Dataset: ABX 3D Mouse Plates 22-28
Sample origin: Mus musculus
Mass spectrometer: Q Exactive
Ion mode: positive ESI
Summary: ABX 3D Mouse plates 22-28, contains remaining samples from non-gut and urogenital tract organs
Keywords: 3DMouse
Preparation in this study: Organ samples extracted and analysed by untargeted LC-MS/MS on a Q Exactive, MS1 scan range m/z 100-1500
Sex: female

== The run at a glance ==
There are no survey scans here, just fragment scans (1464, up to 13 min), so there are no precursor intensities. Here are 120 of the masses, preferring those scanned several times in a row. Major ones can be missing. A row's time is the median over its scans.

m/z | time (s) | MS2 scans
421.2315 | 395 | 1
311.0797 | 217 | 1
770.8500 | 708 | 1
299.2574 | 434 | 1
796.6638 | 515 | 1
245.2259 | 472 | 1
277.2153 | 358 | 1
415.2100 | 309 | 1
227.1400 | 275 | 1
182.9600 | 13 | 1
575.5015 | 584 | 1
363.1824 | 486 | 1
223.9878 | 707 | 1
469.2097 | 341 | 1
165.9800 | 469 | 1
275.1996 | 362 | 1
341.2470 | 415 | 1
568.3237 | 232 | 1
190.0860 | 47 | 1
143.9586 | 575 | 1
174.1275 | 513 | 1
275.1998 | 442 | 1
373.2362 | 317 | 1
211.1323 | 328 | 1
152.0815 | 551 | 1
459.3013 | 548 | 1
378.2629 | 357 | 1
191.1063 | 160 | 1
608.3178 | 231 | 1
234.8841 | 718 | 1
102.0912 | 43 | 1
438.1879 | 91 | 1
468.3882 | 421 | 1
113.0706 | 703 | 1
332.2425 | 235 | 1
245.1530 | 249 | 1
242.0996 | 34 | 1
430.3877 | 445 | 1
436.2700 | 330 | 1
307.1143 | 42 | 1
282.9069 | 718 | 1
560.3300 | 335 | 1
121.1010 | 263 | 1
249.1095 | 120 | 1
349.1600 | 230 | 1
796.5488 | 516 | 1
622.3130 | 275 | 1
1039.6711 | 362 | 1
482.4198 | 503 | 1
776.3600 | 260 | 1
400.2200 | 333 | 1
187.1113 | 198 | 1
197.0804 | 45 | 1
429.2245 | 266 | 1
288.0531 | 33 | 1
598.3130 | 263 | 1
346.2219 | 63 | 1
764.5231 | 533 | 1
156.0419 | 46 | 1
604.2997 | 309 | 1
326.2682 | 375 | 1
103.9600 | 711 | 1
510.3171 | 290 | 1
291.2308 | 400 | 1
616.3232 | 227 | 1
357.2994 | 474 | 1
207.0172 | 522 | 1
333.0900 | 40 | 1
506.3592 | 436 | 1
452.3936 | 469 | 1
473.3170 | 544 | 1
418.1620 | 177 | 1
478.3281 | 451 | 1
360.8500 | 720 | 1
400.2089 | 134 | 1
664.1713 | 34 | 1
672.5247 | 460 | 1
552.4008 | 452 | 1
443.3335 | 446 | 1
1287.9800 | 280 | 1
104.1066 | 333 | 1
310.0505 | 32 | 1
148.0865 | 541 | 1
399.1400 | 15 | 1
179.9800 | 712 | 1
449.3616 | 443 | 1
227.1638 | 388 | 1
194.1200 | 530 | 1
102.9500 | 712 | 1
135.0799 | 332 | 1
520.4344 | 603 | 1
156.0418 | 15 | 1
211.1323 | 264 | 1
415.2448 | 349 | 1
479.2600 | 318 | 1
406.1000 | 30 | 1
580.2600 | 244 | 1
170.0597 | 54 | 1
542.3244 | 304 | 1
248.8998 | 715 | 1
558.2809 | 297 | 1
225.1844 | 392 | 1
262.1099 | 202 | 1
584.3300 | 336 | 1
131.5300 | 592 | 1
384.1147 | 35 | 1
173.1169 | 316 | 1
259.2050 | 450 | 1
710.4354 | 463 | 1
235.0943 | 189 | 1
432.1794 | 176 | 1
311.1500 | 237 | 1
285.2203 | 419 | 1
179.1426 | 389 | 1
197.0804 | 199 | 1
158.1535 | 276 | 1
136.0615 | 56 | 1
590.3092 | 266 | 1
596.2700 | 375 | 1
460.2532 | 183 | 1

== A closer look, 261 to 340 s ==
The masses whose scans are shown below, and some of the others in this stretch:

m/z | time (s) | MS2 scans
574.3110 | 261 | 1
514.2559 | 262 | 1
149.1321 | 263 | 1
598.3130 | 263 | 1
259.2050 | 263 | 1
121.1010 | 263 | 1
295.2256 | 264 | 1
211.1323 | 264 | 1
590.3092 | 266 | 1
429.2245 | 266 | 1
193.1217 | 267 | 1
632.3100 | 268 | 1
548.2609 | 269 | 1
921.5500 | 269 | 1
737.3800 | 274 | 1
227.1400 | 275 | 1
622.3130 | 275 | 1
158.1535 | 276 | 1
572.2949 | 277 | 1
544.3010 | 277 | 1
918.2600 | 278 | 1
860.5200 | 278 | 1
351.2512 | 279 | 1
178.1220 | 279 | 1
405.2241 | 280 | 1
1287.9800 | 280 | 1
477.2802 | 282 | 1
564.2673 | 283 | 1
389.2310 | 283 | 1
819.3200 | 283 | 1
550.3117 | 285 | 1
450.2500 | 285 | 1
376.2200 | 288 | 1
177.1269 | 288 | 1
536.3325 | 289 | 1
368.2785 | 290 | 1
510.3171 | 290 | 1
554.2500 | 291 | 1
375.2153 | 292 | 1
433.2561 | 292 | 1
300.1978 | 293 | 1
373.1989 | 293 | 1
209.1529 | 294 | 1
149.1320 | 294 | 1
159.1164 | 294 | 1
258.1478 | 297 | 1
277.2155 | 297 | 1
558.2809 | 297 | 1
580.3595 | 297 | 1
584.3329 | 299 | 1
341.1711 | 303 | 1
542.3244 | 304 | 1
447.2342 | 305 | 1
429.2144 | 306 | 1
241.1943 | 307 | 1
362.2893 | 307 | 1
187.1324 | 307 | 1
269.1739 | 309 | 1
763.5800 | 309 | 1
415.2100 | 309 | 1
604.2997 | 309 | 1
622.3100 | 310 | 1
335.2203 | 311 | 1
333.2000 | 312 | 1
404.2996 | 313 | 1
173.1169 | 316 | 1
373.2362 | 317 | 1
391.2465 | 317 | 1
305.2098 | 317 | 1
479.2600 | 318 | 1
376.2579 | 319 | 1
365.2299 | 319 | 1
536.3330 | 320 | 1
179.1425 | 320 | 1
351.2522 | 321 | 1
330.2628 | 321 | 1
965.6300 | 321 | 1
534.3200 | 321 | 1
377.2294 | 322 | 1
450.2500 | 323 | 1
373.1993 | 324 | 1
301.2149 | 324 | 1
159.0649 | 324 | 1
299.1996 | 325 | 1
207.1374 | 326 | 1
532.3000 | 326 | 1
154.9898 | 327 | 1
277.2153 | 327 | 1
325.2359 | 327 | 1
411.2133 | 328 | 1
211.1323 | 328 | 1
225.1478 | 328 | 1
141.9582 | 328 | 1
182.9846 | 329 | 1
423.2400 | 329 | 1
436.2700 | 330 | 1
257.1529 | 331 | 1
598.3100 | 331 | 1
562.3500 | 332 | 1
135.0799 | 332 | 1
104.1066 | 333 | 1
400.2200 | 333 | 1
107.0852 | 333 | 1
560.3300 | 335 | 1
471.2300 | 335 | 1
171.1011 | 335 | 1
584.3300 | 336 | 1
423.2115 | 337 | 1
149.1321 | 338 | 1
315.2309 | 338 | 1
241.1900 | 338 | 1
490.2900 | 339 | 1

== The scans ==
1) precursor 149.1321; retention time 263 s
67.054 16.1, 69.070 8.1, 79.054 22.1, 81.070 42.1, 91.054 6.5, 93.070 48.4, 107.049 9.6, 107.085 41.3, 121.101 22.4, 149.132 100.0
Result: Composition C11H17+; not identified further.
Peak assignments: 149.132 precursor; 121.101 C9H13+ loss of C2H4; 107.085 C8H11+ loss of C3H6; 93.070 C7H9+ loss of C4H8; 91.054 C7H7+ loss of C4H10; 81.070 C6H9+ loss of C5H8; 79.054 C6H7+ loss of C5H10; 69.070 C5H9+ loss of C6H8; 67.054 C5H7+ loss of C6H10

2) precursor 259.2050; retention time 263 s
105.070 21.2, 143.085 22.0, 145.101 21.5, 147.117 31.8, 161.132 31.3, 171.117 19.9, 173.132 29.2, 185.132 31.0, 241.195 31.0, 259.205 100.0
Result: Composition C18H27O+; not identified further.
Peak assignments: 259.205 precursor; 241.195 C18H25+ loss of H2O; 185.132 C14H17+ loss of C4H10O; 173.132 C13H17+ loss of C5H10O; 171.117 C13H15+ loss of C5H12O; 161.132 C12H17+ loss of C6H10O; 147.117 C11H15+; 145.101 C11H13+; 143.085 C11H11+; 105.070 C8H9+

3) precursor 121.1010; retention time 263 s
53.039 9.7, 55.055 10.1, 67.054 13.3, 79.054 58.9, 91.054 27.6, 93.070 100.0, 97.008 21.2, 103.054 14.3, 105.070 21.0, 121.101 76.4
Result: Composition C9H13+; not identified further.
Peak assignments: 121.101 precursor; 105.070 C8H9+ loss of CH4; 93.070 C7H9+ loss of C2H4; 91.054 C7H7+ loss of C2H6; 79.054 C6H7+ loss of C3H6; 67.054 C5H7+ loss of C4H6; 55.055 C4H7+ loss of C5H6; 53.039 C4H5+ loss of C5H8

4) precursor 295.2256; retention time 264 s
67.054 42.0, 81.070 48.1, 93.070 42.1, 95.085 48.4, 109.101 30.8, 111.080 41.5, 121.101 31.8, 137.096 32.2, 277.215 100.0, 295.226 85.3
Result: Composition C18H31O3+; not identified further.
Peak assignments: 295.226 precursor; 277.215 C18H29O2+ loss of H2O; 137.096 C9H13O+; 121.101 C9H13+; 111.080 C7H11O+; 109.101 C8H13+; 95.085 C7H11+; 93.070 C7H9+; 81.070 C6H9+; 67.054 C5H7+

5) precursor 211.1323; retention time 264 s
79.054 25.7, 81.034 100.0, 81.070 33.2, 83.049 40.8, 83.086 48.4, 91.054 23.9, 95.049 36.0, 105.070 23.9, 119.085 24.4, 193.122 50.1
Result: Composition C12H19O3+; not identified further.
Peak assignments: 193.122 C12H17O2+ loss of H2O; 119.085 C9H11+ loss of C3H8O3; 105.070 C8H9+; 95.049 C6H7O+; 91.054 C7H7+; 83.086 C6H11+; 83.049 C5H7O+; 81.070 C6H9+; 81.034 C5H5O+; 79.054 C6H7+

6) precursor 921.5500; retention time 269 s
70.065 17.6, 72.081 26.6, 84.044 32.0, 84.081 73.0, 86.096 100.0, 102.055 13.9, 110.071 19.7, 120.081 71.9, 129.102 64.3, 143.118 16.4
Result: Small ions: 143.118 C7H15N2O+, 129.102 C6H13N2O+, 120.081 C8H10N+, 110.071 C5H8N3+, 102.055 C4H8NO2+, 86.096 C5H12N+, 84.081 C5H10N+, 84.044 C4H6NO+, 72.081 C4H10N+, 70.065 C4H8N+. Possible markers: 120.081 (phenylalanine immonium), 110.071 (histidine immonium), 84.081 (lysine or pipecolate immonium). No confident formula. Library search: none.

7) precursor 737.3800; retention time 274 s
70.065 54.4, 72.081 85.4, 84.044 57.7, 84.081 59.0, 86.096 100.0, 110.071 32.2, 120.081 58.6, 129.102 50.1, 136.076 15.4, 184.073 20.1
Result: Small ions: 136.076 C8H10NO+, 129.102 C6H13N2O+, 120.081 C8H10N+, 110.071 C5H8N3+, 86.096 C5H12N+, 84.081 C5H10N+, 84.044 C4H6NO+, 72.081 C4H10N+, 70.065 C4H8N+. Possible markers: 136.076 (tyrosine immonium), 120.081 (phenylalanine immonium), 110.071 (histidine immonium). Ranked ion formulas (unconfirmed): C32H57N4O15+, score 0.10. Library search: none.

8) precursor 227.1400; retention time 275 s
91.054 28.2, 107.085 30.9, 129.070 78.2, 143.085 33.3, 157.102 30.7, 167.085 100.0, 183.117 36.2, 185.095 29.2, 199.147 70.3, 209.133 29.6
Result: Small ions: 107.085 C8H11+, 91.054 C7H7+. Possible markers: 91.054 (benzyl or tropylium). No confident formula. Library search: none.

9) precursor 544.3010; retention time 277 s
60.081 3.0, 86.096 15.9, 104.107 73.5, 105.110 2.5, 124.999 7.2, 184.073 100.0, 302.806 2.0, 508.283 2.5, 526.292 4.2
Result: Ion C27H47NO8P+; neutral C27H46NO8P, RDBE 6; structure open.
Peak assignments: 526.292 C27H45NO7P+ loss of H2O; 184.073 C5H15NO4P+; 124.999 C2H6O4P+; 104.107 C5H14NO+; 86.096 C5H12N+

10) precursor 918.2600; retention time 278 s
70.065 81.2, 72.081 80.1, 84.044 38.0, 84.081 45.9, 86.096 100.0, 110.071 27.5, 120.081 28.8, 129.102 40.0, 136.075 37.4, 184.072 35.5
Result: Small ions: 136.075 C8H10NO+, 129.102 C6H13N2O+, 120.081 C8H10N+, 110.071 C5H8N3+, 86.096 C5H12N+, 84.081 C5H10N+, 84.044 C4H6NO+, 72.081 C4H10N+, 70.065 C4H8N+. Possible markers: 136.075 (tyrosine immonium), 120.081 (phenylalanine immonium), 110.071 (histidine immonium). No confident formula. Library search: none.

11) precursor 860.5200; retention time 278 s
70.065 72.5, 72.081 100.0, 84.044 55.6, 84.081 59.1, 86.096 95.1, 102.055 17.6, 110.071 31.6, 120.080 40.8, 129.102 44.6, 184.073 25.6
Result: Small ions: 129.102 C6H13N2O+, 120.080 C8H10N+, 110.071 C5H8N3+, 102.055 C4H8NO2+, 86.096 C5H12N+, 84.081 C5H10N+, 84.044 C4H6NO+, 72.081 C4H10N+, 70.065 C4H8N+. Possible markers: 120.080 (phenylalanine immonium), 110.071 (histidine immonium), 84.081 (lysine or pipecolate immonium). No confident formula. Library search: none.

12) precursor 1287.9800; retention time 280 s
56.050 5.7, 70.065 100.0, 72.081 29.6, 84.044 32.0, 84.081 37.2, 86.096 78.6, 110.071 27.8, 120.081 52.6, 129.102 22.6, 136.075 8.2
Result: Small ions: 136.075 C8H10NO+, 129.102 C6H13N2O+, 120.081 C8H10N+, 110.071 C5H8N3+, 86.096 C5H12N+, 84.081 C5H10N+, 84.044 C4H6NO+, 72.081 C4H10N+, 70.065 C4H8N+, 56.050 C3H6N+. Possible markers: 120.081 (phenylalanine immonium), 110.071 (histidine immonium), 86.096 (leucine or isoleucine immonium). No confident formula. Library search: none.

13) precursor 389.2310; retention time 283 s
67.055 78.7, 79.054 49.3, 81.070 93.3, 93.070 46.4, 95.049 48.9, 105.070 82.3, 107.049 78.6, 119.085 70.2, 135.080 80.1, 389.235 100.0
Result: Ion C23H33O5+, likely [M+H]+ of C23H32O5; structure open.
Peak assignments: 389.235 precursor; 135.080 C9H11O+; 119.085 C9H11+; 107.049 C7H7O+; 105.070 C8H9+; 95.049 C6H7O+; 93.070 C7H9+; 81.070 C6H9+; 79.054 C6H7+; 67.055 C5H7+

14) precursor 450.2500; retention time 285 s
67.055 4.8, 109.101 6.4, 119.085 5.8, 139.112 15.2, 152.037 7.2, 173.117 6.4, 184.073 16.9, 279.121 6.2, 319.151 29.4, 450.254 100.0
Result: Small ions: 173.117 C9H17O3+, 139.112 C9H15O+, 119.085 C9H11+, 109.101 C8H13+, 67.055 C5H7+. No confident formula. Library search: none.

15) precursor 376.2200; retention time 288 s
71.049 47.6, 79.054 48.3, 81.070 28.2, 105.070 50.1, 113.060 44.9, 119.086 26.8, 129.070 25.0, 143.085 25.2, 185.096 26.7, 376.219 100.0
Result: Small ions: 143.085 C11H11+, 129.070 C10H9+, 119.086 C9H11+, 113.060 C6H9O2+, 105.070 C8H9+, 81.070 C6H9+, 79.054 C6H7+, 71.049 C4H7O+. No confident formula. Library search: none.

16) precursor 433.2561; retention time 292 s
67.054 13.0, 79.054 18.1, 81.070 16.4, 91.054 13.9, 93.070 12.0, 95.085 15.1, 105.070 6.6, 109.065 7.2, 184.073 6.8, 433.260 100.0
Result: Level 3: related to the [M+H]+ ion of Gamabufotalin, CC12CCC(O)CC1CCC1C2C(O)CC2(C)C(c3ccc(=O)oc3)CCC12O, with +CH2O (+30.0106 Da). Likely C25H36O6, observed as [M+H]+. Treat the relationship as a lead only.
Peak assignments: 433.260 precursor; 109.065 C7H9O+; 105.070 C8H9+; 95.085 C7H11+; 93.070 C7H9+; 91.054 C7H7+; 81.070 C6H9+; 79.054 C6H7+; 67.054 C5H7+

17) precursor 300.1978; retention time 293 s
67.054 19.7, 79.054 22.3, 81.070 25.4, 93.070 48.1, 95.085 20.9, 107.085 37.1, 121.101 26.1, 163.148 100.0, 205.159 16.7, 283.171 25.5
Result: Composition C16H30NO2S+; not identified further.
Peak assignments: 283.171 C16H27O2S+ loss of NH3; 205.159 C14H21O+; 163.148 C12H19+; 121.101 C9H13+; 107.085 C8H11+; 95.085 C7H11+; 93.070 C7H9+; 81.070 C6H9+; 79.054 C6H7+; 67.054 C5H7+

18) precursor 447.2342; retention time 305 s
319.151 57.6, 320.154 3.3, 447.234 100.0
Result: Composition C23H36NaO7+; not identified further.
Peak assignments: 447.234 precursor; 319.151 C16H24NaO5+

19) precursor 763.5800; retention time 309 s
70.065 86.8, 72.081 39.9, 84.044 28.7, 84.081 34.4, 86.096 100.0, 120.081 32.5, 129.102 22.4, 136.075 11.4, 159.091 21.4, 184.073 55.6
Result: Small ions: 159.091 C10H11N2+, 129.102 C6H13N2O+, 120.081 C8H10N+, 86.096 C5H12N+, 84.081 C5H10N+, 84.044 C4H6NO+, 72.081 C4H10N+, 70.065 C4H8N+. Possible markers: 159.091 (tryptophan immonium), 120.081 (phenylalanine immonium), 84.081 (lysine or pipecolate immonium). No confident formula. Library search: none.

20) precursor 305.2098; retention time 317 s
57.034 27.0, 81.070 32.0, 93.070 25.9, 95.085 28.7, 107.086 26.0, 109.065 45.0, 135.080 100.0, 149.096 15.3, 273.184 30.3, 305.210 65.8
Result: Composition C19H29O3+; not identified further.
Peak assignments: 305.210 precursor; 273.184 C18H25O2+ loss of CH4O; 149.096 C10H13O+; 135.080 C9H11O+; 109.065 C7H9O+; 107.086 C8H11+; 95.085 C7H11+; 93.070 C7H9+; 81.070 C6H9+; 57.034 C3H5O+

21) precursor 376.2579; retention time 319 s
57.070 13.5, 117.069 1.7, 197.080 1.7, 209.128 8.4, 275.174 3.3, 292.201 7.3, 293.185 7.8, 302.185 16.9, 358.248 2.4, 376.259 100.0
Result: Likely CC(C)(C)C(=O)Nc1cc(NC(=O)C(C)(C)C)cc(NC(=O)C(C)(C)C)c1 (C21H33N3O3, [M+H]+).
Candidates for C21H33N3O3 [M+H]+, with the chance of each: CC(C)(C)C(=O)Nc1cc(NC(=O)C(C)(C)C)cc(NC(=O)C(C)(C)C)c1: 0.73; something else: 0.27
Peak assignments: 376.259 precursor; 358.248 C21H32N3O2+ loss of H2O; 302.185 C17H24N3O2+ loss of C4H10O; 293.185 C16H25N2O3+ loss of C5H9N; 292.201 C16H26N3O2+ loss of C5H8O; 275.174 C16H23N2O2+; 209.128 C11H17N2O2+; 117.069 C9H9+; 57.070 C4H9+

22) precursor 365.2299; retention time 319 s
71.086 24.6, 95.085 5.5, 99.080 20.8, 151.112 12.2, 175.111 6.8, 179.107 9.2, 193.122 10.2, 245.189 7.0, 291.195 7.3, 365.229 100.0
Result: Small ions: 151.112 C10H15O+, 99.080 C6H11O+, 95.085 C7H11+, 71.086 C5H11+. Ranked ion formulas (unconfirmed): C21H33O5+, score 0.49. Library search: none. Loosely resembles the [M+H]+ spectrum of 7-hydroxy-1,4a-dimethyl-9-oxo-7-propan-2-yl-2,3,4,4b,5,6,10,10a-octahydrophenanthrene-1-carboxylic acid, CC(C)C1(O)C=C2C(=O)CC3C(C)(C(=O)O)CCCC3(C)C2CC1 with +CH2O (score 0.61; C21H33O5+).

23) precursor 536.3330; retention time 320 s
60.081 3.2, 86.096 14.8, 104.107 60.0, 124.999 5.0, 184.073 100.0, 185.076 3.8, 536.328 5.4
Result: Tentatively the lipid LPC 18:2;O (C26H50NO8P, [M+H]+).
Peak assignments: 536.328 precursor; 184.073 C5H15NO4P+; 124.999 C2H6O4P+; 104.107 C5H14NO+; 86.096 C5H12N+

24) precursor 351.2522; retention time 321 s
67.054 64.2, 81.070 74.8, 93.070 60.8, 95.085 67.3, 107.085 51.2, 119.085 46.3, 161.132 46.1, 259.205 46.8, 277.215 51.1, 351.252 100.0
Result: Tentatively the lipid MG 18:3;O (C21H36O5, [M+H-H2O]+).
Peak assignments: 351.252 precursor; 277.215 C18H29O2+ loss of C3H6O2; 259.205 C18H27O+ loss of C3H8O3; 161.132 C12H17+; 119.085 C9H11+; 107.085 C8H11+; 95.085 C7H11+; 93.070 C7H9+; 81.070 C6H9+; 67.054 C5H7+

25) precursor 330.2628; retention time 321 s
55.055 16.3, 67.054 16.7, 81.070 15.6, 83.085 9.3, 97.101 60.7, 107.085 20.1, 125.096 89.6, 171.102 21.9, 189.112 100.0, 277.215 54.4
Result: Ion C18H36NO4+, likely [M+NH4]+ of C18H32O4; structure open.
Candidates for C18H32O4 [M+NH4]+, with the chance of each: 9-[(Z)-non-2-enoxy]-9-oxononanoic acid, CCCCCCC=CCOC(=O)CCCCCCCC(=O)O: 0.49; something else: 0.51
Peak assignments: 277.215 C18H29O2+ loss of 2 H2O + NH3; 189.112 C9H17O4+; 171.102 C9H15O3+; 125.096 C8H13O+; 107.085 C8H11+; 97.101 C7H13+; 83.085 C6H11+; 81.070 C6H9+; 67.054 C5H7+; 55.055 C4H7+

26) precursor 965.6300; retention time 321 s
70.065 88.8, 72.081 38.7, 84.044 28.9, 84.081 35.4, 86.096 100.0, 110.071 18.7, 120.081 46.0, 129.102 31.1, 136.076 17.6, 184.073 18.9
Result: Small ions: 136.076 C8H10NO+, 129.102 C6H13N2O+, 120.081 C8H10N+, 110.071 C5H8N3+, 86.096 C5H12N+, 84.081 C5H10N+, 84.044 C4H6NO+, 72.081 C4H10N+, 70.065 C4H8N+. Possible markers: 136.076 (tyrosine immonium), 120.081 (phenylalanine immonium), 110.071 (histidine immonium). No confident formula. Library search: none.

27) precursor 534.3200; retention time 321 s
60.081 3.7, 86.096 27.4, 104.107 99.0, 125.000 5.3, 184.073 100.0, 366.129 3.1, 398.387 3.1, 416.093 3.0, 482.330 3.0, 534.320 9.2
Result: Probably PC 18:2, C26H48NO8P, as [M+H]+.
Peak assignments: 534.320 precursor; 184.073 C5H15NO4P+; 125.000 C2H6O4P+; 104.107 C5H14NO+; 86.096 C5H12N+

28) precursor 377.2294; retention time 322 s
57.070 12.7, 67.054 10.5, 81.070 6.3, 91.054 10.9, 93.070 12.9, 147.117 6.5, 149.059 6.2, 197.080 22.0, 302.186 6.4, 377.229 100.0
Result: Small ions: 147.117 C11H15+, 93.070 C7H9+, 91.054 C7H7+, 81.070 C6H9+, 67.054 C5H7+, 57.070 C4H9+. Possible markers: 91.054 (benzyl or tropylium). No confident formula. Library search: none.

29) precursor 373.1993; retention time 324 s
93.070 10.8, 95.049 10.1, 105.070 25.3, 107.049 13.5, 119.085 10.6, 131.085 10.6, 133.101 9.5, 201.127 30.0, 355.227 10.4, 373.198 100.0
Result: Tentative composition C20H30NaO5+. This scan alone may not settle the call.
Candidates for C20H30O5 [M+Na]+, with the chance of each: O=C1OC(CO)(COC(=O)C2CCCCC2)CC1=CC1CCCCC1: 0.18; something else: 0.82
Peak assignments: 373.198 precursor; 201.127 C14H17O+; 133.101 C10H13+; 131.085 C10H11+; 119.085 C9H11+; 107.049 C7H7O+; 105.070 C8H9+; 95.049 C6H7O+; 93.070 C7H9+

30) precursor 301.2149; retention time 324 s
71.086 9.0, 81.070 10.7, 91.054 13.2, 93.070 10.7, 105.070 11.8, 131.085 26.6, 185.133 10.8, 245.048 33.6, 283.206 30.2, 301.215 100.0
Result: Composition C20H29O2+; not identified further.
Peak assignments: 301.215 precursor; 283.206 C20H27O+ loss of H2O; 185.133 C14H17+; 131.085 C10H11+; 105.070 C8H9+; 93.070 C7H9+; 91.054 C7H7+; 81.070 C6H9+; 71.086 C5H11+

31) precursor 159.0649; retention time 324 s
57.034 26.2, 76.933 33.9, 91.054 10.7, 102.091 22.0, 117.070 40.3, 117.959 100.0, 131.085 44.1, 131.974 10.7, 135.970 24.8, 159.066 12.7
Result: Tentative composition C7H11O4+. This scan alone may not settle the call. Some main peaks are unassigned, so the spectrum may be mixed.

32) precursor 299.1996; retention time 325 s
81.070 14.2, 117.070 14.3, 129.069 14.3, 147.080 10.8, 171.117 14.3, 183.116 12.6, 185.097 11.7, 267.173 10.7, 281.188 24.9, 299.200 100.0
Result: Composition C20H27O2+; not identified further.
Peak assignments: 299.200 precursor; 267.173 C19H23O+ loss of CH4O; 183.116 C14H15+; 171.117 C13H15+; 147.080 C10H11O+; 129.069 C10H9+; 117.070 C9H9+; 81.070 C6H9+

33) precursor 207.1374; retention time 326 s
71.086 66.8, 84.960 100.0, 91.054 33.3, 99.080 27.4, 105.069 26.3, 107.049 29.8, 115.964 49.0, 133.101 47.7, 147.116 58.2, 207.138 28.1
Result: Tentative composition C13H19O2+.
Peak assignments: 207.138 precursor; 147.116 C11H15+ loss of C2H4O2; 133.101 C10H13+ loss of C3H6O2; 107.049 C7H7O+; 105.069 C8H9+; 99.080 C6H11O+; 91.054 C7H7+; 71.086 C5H11+

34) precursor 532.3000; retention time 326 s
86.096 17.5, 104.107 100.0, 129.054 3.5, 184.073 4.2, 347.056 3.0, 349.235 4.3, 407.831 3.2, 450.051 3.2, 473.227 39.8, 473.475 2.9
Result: Ion C24H48NNaO8P+, likely [M+Na]+ of C24H48NO8P; structure open.
Peak assignments: 473.227 C21H39NaO8P+ loss of C3H9N; 349.235 C19H34NaO4+; 104.107 C5H14NO+; 86.096 C5H12N+

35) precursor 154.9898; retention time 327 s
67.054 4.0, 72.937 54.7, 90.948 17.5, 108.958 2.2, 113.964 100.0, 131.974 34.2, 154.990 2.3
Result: Likely inorganic or metal-containing ion.

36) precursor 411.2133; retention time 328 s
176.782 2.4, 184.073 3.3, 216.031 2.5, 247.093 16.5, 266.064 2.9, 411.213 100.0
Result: Tentative composition C23H32NaO5+.
Peak assignments: 411.213 precursor; 247.093 C12H16NaO4+

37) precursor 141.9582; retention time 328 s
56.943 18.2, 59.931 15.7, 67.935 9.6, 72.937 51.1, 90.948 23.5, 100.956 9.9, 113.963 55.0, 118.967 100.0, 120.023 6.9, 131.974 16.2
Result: Likely inorganic or metal-containing ion.

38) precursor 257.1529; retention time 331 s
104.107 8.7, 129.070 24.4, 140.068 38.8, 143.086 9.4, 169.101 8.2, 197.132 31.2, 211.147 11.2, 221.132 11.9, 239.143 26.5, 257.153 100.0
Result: Composition C17H21O2+; not identified further.
Peak assignments: 257.153 precursor; 239.143 C17H19O+ loss of H2O; 221.132 C17H17+ loss of 2 H2O; 211.147 C16H19+ loss of CH2O2; 197.132 C15H17+ loss of C2H4O2; 169.101 C13H13+ loss of C4H8O2; 143.086 C11H11+; 129.070 C10H9+

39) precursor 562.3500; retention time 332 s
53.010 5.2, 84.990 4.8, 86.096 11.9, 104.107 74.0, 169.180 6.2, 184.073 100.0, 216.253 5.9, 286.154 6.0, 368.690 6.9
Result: Probably PC 20:2, C28H52NO8P, as [M+H]+.
Peak assignments: 184.073 C5H15NO4P+; 104.107 C5H14NO+; 86.096 C5H12N+

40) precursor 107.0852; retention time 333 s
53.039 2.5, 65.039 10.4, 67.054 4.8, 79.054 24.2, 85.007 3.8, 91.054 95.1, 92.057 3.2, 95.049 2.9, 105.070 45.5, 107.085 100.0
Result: Composition C8H11+; not identified further.
Peak assignments: 107.085 precursor; 91.054 C7H7+ loss of CH4; 79.054 C6H7+ loss of C2H4; 67.054 C5H7+ loss of C3H4; 65.039 C5H5+ loss of C3H6

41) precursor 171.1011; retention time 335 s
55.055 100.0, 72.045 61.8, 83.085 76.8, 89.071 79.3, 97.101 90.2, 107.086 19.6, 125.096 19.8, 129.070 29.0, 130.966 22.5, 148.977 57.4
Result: Composition C9H15O3+; not identified further.
Peak assignments: 125.096 C8H13O+ loss of CH2O2; 107.086 C8H11+ loss of CH2O2 + H2O; 97.101 C7H13+ loss of C2H2O3; 83.085 C6H11+ loss of C3H4O3; 55.055 C4H7+

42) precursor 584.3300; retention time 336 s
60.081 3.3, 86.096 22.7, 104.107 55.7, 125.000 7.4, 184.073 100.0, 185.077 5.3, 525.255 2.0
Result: Elutes with scan 39, and the two masses fit one molecule, C28H52NO8P, as [M+H]+ there and [M+Na]+ here. So this ion is probably C28H52NNaO8P+.
Peak assignments: 104.107 C5H14NO+; 86.096 C5H12N+

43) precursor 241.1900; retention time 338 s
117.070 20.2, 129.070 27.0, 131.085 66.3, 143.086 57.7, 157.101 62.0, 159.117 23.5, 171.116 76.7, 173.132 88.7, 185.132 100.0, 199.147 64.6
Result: No confident formula. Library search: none.

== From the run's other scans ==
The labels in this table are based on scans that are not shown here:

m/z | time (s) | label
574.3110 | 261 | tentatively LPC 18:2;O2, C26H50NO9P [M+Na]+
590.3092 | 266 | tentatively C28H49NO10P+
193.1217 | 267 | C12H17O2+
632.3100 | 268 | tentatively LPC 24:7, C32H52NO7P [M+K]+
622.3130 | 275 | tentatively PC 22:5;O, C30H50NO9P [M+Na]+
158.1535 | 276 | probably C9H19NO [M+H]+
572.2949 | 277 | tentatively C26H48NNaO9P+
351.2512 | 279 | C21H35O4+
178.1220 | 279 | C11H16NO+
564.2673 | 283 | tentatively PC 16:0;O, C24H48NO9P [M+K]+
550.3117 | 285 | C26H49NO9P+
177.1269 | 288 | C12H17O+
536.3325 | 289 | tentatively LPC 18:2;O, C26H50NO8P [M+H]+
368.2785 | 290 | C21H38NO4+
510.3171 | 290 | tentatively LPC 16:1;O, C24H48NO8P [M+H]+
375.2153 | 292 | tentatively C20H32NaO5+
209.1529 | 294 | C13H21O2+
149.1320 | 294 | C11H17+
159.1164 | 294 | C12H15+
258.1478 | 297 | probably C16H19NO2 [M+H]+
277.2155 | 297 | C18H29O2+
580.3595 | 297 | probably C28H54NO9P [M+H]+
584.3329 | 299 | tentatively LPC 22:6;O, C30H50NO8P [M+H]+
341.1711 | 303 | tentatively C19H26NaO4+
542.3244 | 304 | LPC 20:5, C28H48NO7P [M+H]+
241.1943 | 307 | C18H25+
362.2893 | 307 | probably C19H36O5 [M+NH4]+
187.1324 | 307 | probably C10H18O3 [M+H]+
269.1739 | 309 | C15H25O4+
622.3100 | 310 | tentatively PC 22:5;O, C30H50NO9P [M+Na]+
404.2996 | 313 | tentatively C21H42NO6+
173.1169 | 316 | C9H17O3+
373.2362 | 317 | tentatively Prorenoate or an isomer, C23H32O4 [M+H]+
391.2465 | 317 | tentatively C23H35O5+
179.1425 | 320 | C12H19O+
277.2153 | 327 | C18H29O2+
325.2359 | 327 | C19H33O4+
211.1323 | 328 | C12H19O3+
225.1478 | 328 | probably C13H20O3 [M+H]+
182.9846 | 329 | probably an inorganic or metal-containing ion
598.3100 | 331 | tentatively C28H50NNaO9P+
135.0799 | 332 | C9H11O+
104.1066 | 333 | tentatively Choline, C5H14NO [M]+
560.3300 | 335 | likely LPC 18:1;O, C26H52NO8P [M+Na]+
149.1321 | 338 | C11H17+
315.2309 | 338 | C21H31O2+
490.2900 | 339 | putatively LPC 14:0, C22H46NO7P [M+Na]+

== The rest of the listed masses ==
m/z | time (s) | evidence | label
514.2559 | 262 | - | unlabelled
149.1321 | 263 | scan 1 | C11H17+
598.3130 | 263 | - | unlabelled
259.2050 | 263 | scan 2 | C18H27O+
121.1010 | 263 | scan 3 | C9H13+
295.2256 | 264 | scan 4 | C18H31O3+
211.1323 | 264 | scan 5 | C12H19O3+
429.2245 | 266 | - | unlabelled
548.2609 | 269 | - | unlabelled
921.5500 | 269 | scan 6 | unlabelled
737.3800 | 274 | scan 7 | unlabelled
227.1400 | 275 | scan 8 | unlabelled
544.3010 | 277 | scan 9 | C27H47NO8P+
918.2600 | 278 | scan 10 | unlabelled
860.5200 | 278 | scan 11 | unlabelled
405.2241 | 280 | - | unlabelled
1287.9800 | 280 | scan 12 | unlabelled
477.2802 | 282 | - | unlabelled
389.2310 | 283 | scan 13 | probably C23H32O5 [M+H]+
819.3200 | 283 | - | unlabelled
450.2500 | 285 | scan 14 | unlabelled
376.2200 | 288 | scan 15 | unlabelled
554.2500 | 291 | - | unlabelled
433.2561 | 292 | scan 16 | probably C25H36O6 [M+H]+
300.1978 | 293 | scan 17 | C16H30NO2S+
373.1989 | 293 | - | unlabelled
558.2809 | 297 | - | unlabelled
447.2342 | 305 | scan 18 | C23H36NaO7+
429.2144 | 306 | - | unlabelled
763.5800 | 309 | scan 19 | unlabelled
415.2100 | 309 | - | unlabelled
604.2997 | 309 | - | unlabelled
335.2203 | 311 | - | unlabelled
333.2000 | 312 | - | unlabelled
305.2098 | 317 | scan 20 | C19H29O3+
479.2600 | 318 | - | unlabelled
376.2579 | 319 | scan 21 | likely CC(C)(C)C(=O)Nc1cc(NC(=O)C(C)(C)C)cc(NC(=O)C(C)(C)C)c1, C21H33N3O3 [M+H]+, usually a lab contaminant
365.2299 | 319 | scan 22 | unlabelled
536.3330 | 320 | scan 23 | tentatively LPC 18:2;O, C26H50NO8P [M+H]+
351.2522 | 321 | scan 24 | tentatively MG 18:3;O, C21H36O5 [M+H-H2O]+
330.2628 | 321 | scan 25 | probably C18H32O4 [M+NH4]+
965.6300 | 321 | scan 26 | unlabelled
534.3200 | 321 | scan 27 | likely PC 18:2, C26H48NO8P [M+H]+
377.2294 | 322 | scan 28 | unlabelled
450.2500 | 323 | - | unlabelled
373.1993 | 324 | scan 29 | tentatively C20H30NaO5+
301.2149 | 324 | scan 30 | C20H29O2+
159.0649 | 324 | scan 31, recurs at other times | tentatively C7H11O4+ (the spectrum may be mixed) (perhaps background, or a peak's tail)
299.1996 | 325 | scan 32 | C20H27O2+
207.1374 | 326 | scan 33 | tentatively C13H19O2+
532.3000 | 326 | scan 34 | probably C24H48NO8P [M+Na]+
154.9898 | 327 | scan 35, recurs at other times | probably an inorganic or metal-containing ion (perhaps background, or a peak's tail)
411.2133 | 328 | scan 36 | tentatively C23H32NaO5+
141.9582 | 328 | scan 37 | probably an inorganic or metal-containing ion
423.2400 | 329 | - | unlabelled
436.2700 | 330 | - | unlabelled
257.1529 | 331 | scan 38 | C17H21O2+
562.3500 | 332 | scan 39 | likely PC 20:2, C28H52NO8P [M+H]+
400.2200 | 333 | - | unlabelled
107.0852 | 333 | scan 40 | C8H11+
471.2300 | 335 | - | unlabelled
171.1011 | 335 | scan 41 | C9H15O3+
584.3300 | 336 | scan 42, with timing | probably [M+Na]+ of the molecule that gives 562.3500 (likely PC 20:2)
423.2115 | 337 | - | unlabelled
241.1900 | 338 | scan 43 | unlabelled

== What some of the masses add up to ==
- At 332 s, 2 masses probably come from one molecule, likely PC 20:2 (C28H52NO8P): 562.3500 [M+H]+ and 584.3300 [M+Na]+.